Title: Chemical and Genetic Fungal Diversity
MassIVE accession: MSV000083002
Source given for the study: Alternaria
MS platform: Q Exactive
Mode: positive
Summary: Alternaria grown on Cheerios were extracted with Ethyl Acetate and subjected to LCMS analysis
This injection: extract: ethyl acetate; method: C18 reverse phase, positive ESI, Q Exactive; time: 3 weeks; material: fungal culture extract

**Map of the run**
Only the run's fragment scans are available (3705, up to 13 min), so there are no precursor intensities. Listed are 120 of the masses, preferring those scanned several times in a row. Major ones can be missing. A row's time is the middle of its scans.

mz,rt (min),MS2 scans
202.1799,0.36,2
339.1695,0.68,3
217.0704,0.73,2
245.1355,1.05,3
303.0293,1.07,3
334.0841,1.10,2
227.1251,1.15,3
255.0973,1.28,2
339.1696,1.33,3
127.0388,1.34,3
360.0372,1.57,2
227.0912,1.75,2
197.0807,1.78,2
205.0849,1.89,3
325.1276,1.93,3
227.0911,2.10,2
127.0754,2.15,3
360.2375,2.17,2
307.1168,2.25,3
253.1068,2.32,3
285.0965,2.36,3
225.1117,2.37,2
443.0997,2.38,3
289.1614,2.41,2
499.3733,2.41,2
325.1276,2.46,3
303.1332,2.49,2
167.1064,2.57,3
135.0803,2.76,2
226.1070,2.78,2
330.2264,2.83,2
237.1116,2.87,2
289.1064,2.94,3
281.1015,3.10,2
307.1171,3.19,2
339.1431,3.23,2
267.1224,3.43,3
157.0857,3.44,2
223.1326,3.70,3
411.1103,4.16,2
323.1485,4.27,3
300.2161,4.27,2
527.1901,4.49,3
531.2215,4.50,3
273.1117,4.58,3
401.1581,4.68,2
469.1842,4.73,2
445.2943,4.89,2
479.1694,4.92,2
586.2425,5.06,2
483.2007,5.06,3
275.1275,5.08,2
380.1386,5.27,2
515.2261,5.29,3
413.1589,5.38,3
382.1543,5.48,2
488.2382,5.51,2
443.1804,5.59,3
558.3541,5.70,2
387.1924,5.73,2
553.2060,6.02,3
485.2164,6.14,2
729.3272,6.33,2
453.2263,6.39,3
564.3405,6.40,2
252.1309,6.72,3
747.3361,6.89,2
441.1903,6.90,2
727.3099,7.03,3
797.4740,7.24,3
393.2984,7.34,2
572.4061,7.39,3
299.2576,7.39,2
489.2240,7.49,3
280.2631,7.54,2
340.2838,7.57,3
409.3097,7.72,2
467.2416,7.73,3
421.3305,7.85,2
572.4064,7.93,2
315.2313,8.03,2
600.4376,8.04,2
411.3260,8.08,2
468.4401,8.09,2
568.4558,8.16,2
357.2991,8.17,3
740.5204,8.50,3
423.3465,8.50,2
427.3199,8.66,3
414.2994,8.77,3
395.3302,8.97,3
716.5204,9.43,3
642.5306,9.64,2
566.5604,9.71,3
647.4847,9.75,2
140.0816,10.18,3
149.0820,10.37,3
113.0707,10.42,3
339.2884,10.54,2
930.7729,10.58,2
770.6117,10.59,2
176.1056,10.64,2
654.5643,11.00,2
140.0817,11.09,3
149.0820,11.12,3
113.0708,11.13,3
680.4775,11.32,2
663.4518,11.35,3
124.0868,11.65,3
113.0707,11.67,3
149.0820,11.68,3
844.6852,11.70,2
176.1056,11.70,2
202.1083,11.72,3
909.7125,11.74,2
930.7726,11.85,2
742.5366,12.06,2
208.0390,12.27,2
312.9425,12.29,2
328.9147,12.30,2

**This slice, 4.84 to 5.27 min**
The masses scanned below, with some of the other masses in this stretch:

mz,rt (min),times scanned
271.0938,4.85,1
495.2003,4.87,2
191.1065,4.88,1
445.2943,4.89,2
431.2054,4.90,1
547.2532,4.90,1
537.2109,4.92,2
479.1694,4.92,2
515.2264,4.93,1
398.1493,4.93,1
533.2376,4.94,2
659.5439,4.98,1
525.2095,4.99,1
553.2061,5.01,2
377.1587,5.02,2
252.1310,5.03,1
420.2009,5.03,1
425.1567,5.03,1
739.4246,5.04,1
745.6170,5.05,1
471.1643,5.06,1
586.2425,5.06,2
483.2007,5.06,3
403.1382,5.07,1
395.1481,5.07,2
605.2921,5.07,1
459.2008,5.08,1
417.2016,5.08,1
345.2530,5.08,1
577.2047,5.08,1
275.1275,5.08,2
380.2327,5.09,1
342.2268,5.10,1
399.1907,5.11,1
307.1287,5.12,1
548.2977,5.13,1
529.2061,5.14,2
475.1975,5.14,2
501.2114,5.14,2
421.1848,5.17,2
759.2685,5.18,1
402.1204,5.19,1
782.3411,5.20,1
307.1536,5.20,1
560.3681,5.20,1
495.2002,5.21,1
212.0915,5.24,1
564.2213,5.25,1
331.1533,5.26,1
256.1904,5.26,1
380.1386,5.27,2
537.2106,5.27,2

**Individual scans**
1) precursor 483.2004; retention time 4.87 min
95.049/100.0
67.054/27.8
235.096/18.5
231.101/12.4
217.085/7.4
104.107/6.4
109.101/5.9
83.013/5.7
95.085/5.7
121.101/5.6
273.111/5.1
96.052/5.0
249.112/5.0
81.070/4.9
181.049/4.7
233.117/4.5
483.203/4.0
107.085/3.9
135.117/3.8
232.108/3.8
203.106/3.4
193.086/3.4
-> Fragments: 235.096 C13H15O4+, 231.101 C14H15O3+, 95.049 C6H7O+, 67.054 C5H7+. Ion formula C27H31O8+; adduct and structure open. Confidence 0.98.

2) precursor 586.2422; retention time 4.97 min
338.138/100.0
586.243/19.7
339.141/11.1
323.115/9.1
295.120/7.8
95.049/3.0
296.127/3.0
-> Ranked ion formulas (unconfirmed): C26H40N3O10S+, score 0.18. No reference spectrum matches.

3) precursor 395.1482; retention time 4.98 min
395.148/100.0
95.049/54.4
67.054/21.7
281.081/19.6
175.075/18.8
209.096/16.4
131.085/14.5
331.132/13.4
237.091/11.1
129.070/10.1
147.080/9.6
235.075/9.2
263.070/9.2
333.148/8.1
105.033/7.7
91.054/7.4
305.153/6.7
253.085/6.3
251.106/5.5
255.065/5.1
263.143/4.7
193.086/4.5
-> Fragment formulas: 281.081 C17H13O4+, 209.096 C15H13O+, 175.075 C11H11O2+, 131.085 C10H11+, 95.049 C6H7O+, 67.054 C5H7+. Best ion formula, uncertain: C23H23O6+. Confidence 0.81.

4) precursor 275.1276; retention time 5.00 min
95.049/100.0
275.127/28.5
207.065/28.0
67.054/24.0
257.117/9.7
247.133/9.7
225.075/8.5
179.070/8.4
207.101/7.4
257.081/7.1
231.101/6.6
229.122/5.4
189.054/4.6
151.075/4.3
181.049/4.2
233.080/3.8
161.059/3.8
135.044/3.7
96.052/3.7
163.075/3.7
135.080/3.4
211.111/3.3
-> Fragments: 257.117 C16H17O3+, 207.065 C11H11O4+, 95.049 C6H7O+, 67.054 C5H7+. Ion formula C16H19O4+; adduct and structure open. Confidence 1.00.

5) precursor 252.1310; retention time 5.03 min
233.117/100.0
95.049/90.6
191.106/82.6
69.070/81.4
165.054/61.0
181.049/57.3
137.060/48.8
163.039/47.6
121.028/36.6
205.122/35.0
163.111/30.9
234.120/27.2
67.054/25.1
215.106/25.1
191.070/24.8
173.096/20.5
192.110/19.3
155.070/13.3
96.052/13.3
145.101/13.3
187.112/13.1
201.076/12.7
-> By mass alone: 155.070 C8H11O3+, 95.049 C6H7O+, 69.070 C5H9+, 67.054 C5H7+. No confident formula. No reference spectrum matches.

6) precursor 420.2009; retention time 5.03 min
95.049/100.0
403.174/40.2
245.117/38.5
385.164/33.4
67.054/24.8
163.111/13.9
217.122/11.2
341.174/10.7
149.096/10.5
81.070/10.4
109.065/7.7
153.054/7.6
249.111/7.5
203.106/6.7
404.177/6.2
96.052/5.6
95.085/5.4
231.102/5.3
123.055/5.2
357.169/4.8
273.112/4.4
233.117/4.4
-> Fragment formulas: 403.174 C22H27O7+, 245.117 C15H17O3+, 95.049 C6H7O+. Likely formula C22H26O7 ([M+NH4]+, ion C22H30NO7+). Confidence 0.99.

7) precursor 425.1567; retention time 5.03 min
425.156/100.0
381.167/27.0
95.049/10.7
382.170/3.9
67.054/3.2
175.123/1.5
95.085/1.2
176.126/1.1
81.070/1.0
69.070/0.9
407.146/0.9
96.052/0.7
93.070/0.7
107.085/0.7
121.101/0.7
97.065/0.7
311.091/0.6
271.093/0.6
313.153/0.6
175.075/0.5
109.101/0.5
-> Comes out with scan 6, and together they fit one molecule, C22H26O7, as [M+NH4]+ there and [M+Na]+ here. That would make the ion C22H26NaO7+.

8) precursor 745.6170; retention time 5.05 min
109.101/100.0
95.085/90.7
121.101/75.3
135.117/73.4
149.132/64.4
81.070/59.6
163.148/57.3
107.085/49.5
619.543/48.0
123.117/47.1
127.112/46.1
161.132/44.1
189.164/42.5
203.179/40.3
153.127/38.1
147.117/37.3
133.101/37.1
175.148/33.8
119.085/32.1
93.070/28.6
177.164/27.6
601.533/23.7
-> Ranked ion formulas (unconfirmed): C43H85O9+, score 0.78. Top candidate: [M+H]+ of C43H84O9. If C43H85O9+: fragments: 121.101 C9H13+, 109.101 C8H13+, 95.085 C7H11+. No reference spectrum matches.

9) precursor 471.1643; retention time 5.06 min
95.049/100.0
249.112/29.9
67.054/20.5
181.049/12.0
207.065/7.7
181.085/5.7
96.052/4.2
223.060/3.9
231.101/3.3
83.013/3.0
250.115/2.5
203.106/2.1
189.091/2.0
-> Ion formula C25H27O9+; adduct and structure open. Confidence 0.94.

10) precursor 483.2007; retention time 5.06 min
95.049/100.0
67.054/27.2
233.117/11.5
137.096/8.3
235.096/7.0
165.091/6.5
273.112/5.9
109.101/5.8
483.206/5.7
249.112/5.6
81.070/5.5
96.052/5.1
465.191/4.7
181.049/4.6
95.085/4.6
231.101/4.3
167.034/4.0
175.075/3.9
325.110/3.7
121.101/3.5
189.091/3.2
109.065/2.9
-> Fragments: 95.049 C6H7O+, 67.054 C5H7+. Ion formula C27H31O8+; adduct and structure open. Confidence 0.98.

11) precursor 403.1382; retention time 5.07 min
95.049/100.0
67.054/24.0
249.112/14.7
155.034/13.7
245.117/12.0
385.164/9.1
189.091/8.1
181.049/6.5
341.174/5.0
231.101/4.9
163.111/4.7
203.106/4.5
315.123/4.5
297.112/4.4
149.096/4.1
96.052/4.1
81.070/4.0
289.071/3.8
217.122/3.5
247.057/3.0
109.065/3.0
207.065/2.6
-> Assigned product ions: 249.112 C14H17O4+, 245.117 C15H17O3+, 189.091 C12H13O2+, 155.034 C7H7O4+, 95.049 C6H7O+, 67.054 C5H7+. Ion formula C21H23O8+; adduct and structure open. Confidence 0.98.

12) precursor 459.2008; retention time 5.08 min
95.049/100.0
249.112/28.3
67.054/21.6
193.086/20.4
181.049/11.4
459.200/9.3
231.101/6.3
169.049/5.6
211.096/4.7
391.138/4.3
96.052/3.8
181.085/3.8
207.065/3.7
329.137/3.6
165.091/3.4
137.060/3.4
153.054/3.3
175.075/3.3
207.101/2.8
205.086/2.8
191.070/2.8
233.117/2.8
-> Fragments: 249.112 C14H17O4+, 193.086 C11H13O3+, 95.049 C6H7O+, 67.054 C5H7+. Likely formula C25H30O8 ([M+H]+, ion C25H31O8+). Confidence 0.94.

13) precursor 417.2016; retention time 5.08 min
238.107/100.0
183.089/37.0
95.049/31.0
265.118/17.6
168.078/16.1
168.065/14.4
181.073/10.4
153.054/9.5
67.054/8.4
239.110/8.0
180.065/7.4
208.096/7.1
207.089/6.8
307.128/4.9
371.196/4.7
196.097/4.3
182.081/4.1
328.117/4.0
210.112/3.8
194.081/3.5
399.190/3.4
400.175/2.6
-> Assigned product ions: 265.118 C13H17N2O4+, 238.107 C12H16NO4+, 95.049 C6H7O+. Likely formula C22H28N2O6 ([M+H]+, ion C22H29N2O6+). Confidence 0.78.

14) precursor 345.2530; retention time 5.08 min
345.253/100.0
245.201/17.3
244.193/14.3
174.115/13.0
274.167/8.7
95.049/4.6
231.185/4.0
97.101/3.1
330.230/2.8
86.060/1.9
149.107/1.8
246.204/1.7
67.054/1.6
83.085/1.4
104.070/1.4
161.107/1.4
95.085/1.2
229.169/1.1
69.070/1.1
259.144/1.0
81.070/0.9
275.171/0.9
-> Fragment formulas: 245.201 C16H25N2+, 95.049 C6H7O+. Likely formula C21H32N2O2 ([M+H]+, ion C21H33N2O2+). Confidence 0.77.

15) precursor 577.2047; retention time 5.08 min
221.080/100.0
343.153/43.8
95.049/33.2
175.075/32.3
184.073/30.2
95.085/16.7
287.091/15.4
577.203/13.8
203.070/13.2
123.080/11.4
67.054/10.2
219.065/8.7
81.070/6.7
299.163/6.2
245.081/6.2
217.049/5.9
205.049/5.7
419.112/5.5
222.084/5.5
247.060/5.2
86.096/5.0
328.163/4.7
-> Ranked ion formulas (unconfirmed): C32H33O10+, score 0.85. Top candidate: [M+H]+ of C32H32O10. If C32H33O10+: peaks explained: 343.153 C20H23O5+, 221.080 C12H13O4+, 95.049 C6H7O+. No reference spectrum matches.

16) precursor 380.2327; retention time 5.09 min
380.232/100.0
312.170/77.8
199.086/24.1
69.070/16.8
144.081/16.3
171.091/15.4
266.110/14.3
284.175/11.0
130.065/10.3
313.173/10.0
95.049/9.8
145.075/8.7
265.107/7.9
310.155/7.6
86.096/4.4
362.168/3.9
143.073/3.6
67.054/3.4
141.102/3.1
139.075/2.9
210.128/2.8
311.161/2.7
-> Likely formula C23H29N3O2 ([M+H]+, ion C23H30N3O2+). Confidence 0.91.

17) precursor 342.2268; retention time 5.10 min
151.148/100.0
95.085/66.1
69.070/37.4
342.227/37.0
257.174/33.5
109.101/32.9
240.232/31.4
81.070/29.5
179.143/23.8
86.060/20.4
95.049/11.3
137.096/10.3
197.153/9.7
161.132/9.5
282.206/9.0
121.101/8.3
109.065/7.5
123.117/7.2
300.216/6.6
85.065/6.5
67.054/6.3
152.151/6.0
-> Fragments: 257.174 C14H25O4+, 240.232 C15H30NO+, 151.148 C11H19+, 109.101 C8H13+, 95.085 C7H11+, 69.070 C5H9+. Ion formula C18H32NO5+; adduct and structure open. Confidence 0.93.

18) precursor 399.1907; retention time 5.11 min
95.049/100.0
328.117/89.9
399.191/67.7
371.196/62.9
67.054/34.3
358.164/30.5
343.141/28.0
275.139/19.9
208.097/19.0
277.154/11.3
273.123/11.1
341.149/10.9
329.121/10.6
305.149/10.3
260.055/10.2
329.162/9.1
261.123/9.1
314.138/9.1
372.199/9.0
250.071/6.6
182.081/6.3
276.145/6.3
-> Comes out with scan 13, and together they fit one molecule, C22H28N2O6, as [M+H]+ there and [M+H-H2O]+ here. That would make the ion C22H27N2O5+.

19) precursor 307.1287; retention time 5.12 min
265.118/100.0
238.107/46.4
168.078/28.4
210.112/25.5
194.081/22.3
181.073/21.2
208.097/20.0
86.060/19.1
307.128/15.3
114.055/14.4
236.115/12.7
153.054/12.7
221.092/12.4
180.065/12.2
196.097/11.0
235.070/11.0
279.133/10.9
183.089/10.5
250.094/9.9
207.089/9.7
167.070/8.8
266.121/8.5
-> Precursor loses CO to 279.133, C2H2O to 265.118. Ranked ion formulas (unconfirmed): C15H19N2O5+, score 0.51. Top candidate: [M+H]+ of C15H18N2O5. If C15H19N2O5+: fragments: 265.118 C13H17N2O4+, 238.107 C12H16NO4+. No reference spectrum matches.

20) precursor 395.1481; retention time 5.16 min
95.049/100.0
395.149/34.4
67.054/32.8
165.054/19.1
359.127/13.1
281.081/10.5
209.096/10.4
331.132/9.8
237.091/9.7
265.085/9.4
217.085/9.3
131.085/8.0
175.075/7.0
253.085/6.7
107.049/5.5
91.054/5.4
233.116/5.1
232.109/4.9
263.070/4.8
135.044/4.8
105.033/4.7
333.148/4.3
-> Ion formula C23H23O6+; adduct and structure open. Confidence 0.99.

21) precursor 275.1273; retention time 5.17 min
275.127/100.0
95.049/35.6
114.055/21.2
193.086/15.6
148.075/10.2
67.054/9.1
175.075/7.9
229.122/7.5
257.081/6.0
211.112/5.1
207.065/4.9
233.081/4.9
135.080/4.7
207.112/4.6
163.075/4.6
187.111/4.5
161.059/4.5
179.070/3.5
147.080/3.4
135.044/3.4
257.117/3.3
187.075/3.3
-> Assigned product ions: 193.086 C11H13O3+, 95.049 C6H7O+. Ion formula C16H19O4+; adduct and structure open. Confidence 0.99.

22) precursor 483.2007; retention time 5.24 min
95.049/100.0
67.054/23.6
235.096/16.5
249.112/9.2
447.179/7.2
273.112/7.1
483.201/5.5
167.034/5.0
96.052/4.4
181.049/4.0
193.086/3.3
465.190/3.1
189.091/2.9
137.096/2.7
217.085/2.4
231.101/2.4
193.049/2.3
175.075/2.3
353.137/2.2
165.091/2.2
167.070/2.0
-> Assigned product ions: 447.179 C27H27O6+, 273.112 C16H17O4+, 249.112 C14H17O4+, 235.096 C13H15O4+, 95.049 C6H7O+, 67.054 C5H7+. Ion formula C27H31O8+; adduct and structure open. Confidence 0.98.

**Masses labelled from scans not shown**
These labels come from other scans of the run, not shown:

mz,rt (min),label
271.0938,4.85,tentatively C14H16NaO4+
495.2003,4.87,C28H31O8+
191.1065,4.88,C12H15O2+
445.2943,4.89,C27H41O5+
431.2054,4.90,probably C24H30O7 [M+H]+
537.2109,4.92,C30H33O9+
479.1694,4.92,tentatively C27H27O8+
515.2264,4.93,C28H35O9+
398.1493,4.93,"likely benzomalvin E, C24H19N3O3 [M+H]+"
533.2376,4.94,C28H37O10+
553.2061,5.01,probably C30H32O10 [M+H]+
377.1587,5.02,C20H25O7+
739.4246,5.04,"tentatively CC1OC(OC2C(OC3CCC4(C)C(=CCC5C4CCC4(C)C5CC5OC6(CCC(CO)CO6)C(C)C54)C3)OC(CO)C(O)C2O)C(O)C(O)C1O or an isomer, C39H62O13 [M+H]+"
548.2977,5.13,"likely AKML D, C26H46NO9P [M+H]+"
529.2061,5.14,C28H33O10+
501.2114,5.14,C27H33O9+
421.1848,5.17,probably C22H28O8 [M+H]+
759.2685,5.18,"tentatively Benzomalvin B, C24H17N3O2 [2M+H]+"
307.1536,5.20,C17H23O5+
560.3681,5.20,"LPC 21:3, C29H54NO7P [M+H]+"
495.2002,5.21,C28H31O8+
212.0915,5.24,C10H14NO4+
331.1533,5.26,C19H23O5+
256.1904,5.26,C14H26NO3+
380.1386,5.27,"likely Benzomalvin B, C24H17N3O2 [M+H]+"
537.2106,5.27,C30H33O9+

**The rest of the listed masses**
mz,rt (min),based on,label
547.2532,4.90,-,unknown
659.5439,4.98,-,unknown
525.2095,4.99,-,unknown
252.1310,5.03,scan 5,unknown
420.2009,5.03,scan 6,probably C22H26O7 [M+NH4]+
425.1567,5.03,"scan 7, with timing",probably [M+Na]+ of the molecule that gives 420.2009 (C22H26O7)
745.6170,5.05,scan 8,unknown
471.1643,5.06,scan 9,C25H27O9+
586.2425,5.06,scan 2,unknown
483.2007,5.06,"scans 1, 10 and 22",C27H31O8+
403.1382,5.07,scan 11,C21H23O8+
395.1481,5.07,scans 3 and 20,tentatively C23H23O6+
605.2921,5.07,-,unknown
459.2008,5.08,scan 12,probably C25H30O8 [M+H]+
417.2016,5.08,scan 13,probably C22H28N2O6 [M+H]+
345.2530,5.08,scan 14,probably C21H32N2O2 [M+H]+
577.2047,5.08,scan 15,unknown
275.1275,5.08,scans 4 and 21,C16H19O4+
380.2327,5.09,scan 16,probably C23H29N3O2 [M+H]+
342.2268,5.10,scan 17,C18H32NO5+
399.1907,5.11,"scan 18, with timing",probably [M+H-H2O]+ of the molecule that gives 417.2016 (C22H28N2O6)
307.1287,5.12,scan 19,unknown
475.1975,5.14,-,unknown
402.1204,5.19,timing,probably [M+Na]+ of the molecule that gives 380.1386 (likely Benzomalvin B)
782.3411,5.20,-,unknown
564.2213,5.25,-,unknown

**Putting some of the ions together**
- At 5.03 min, 2 masses probably come from one molecule, C22H26O7: 420.2009 [M+NH4]+ and 425.1567 [M+Na]+.
- At 5.08 min, 2 masses probably come from one molecule, C22H28N2O6: 417.2016 [M+H]+ and 399.1907 [M+H-H2O]+.
- At 5.27 min, 2 masses probably come from one molecule, likely Benzomalvin B (C24H17N3O2): 380.1386 [M+H]+ and 402.1204 [M+Na]+.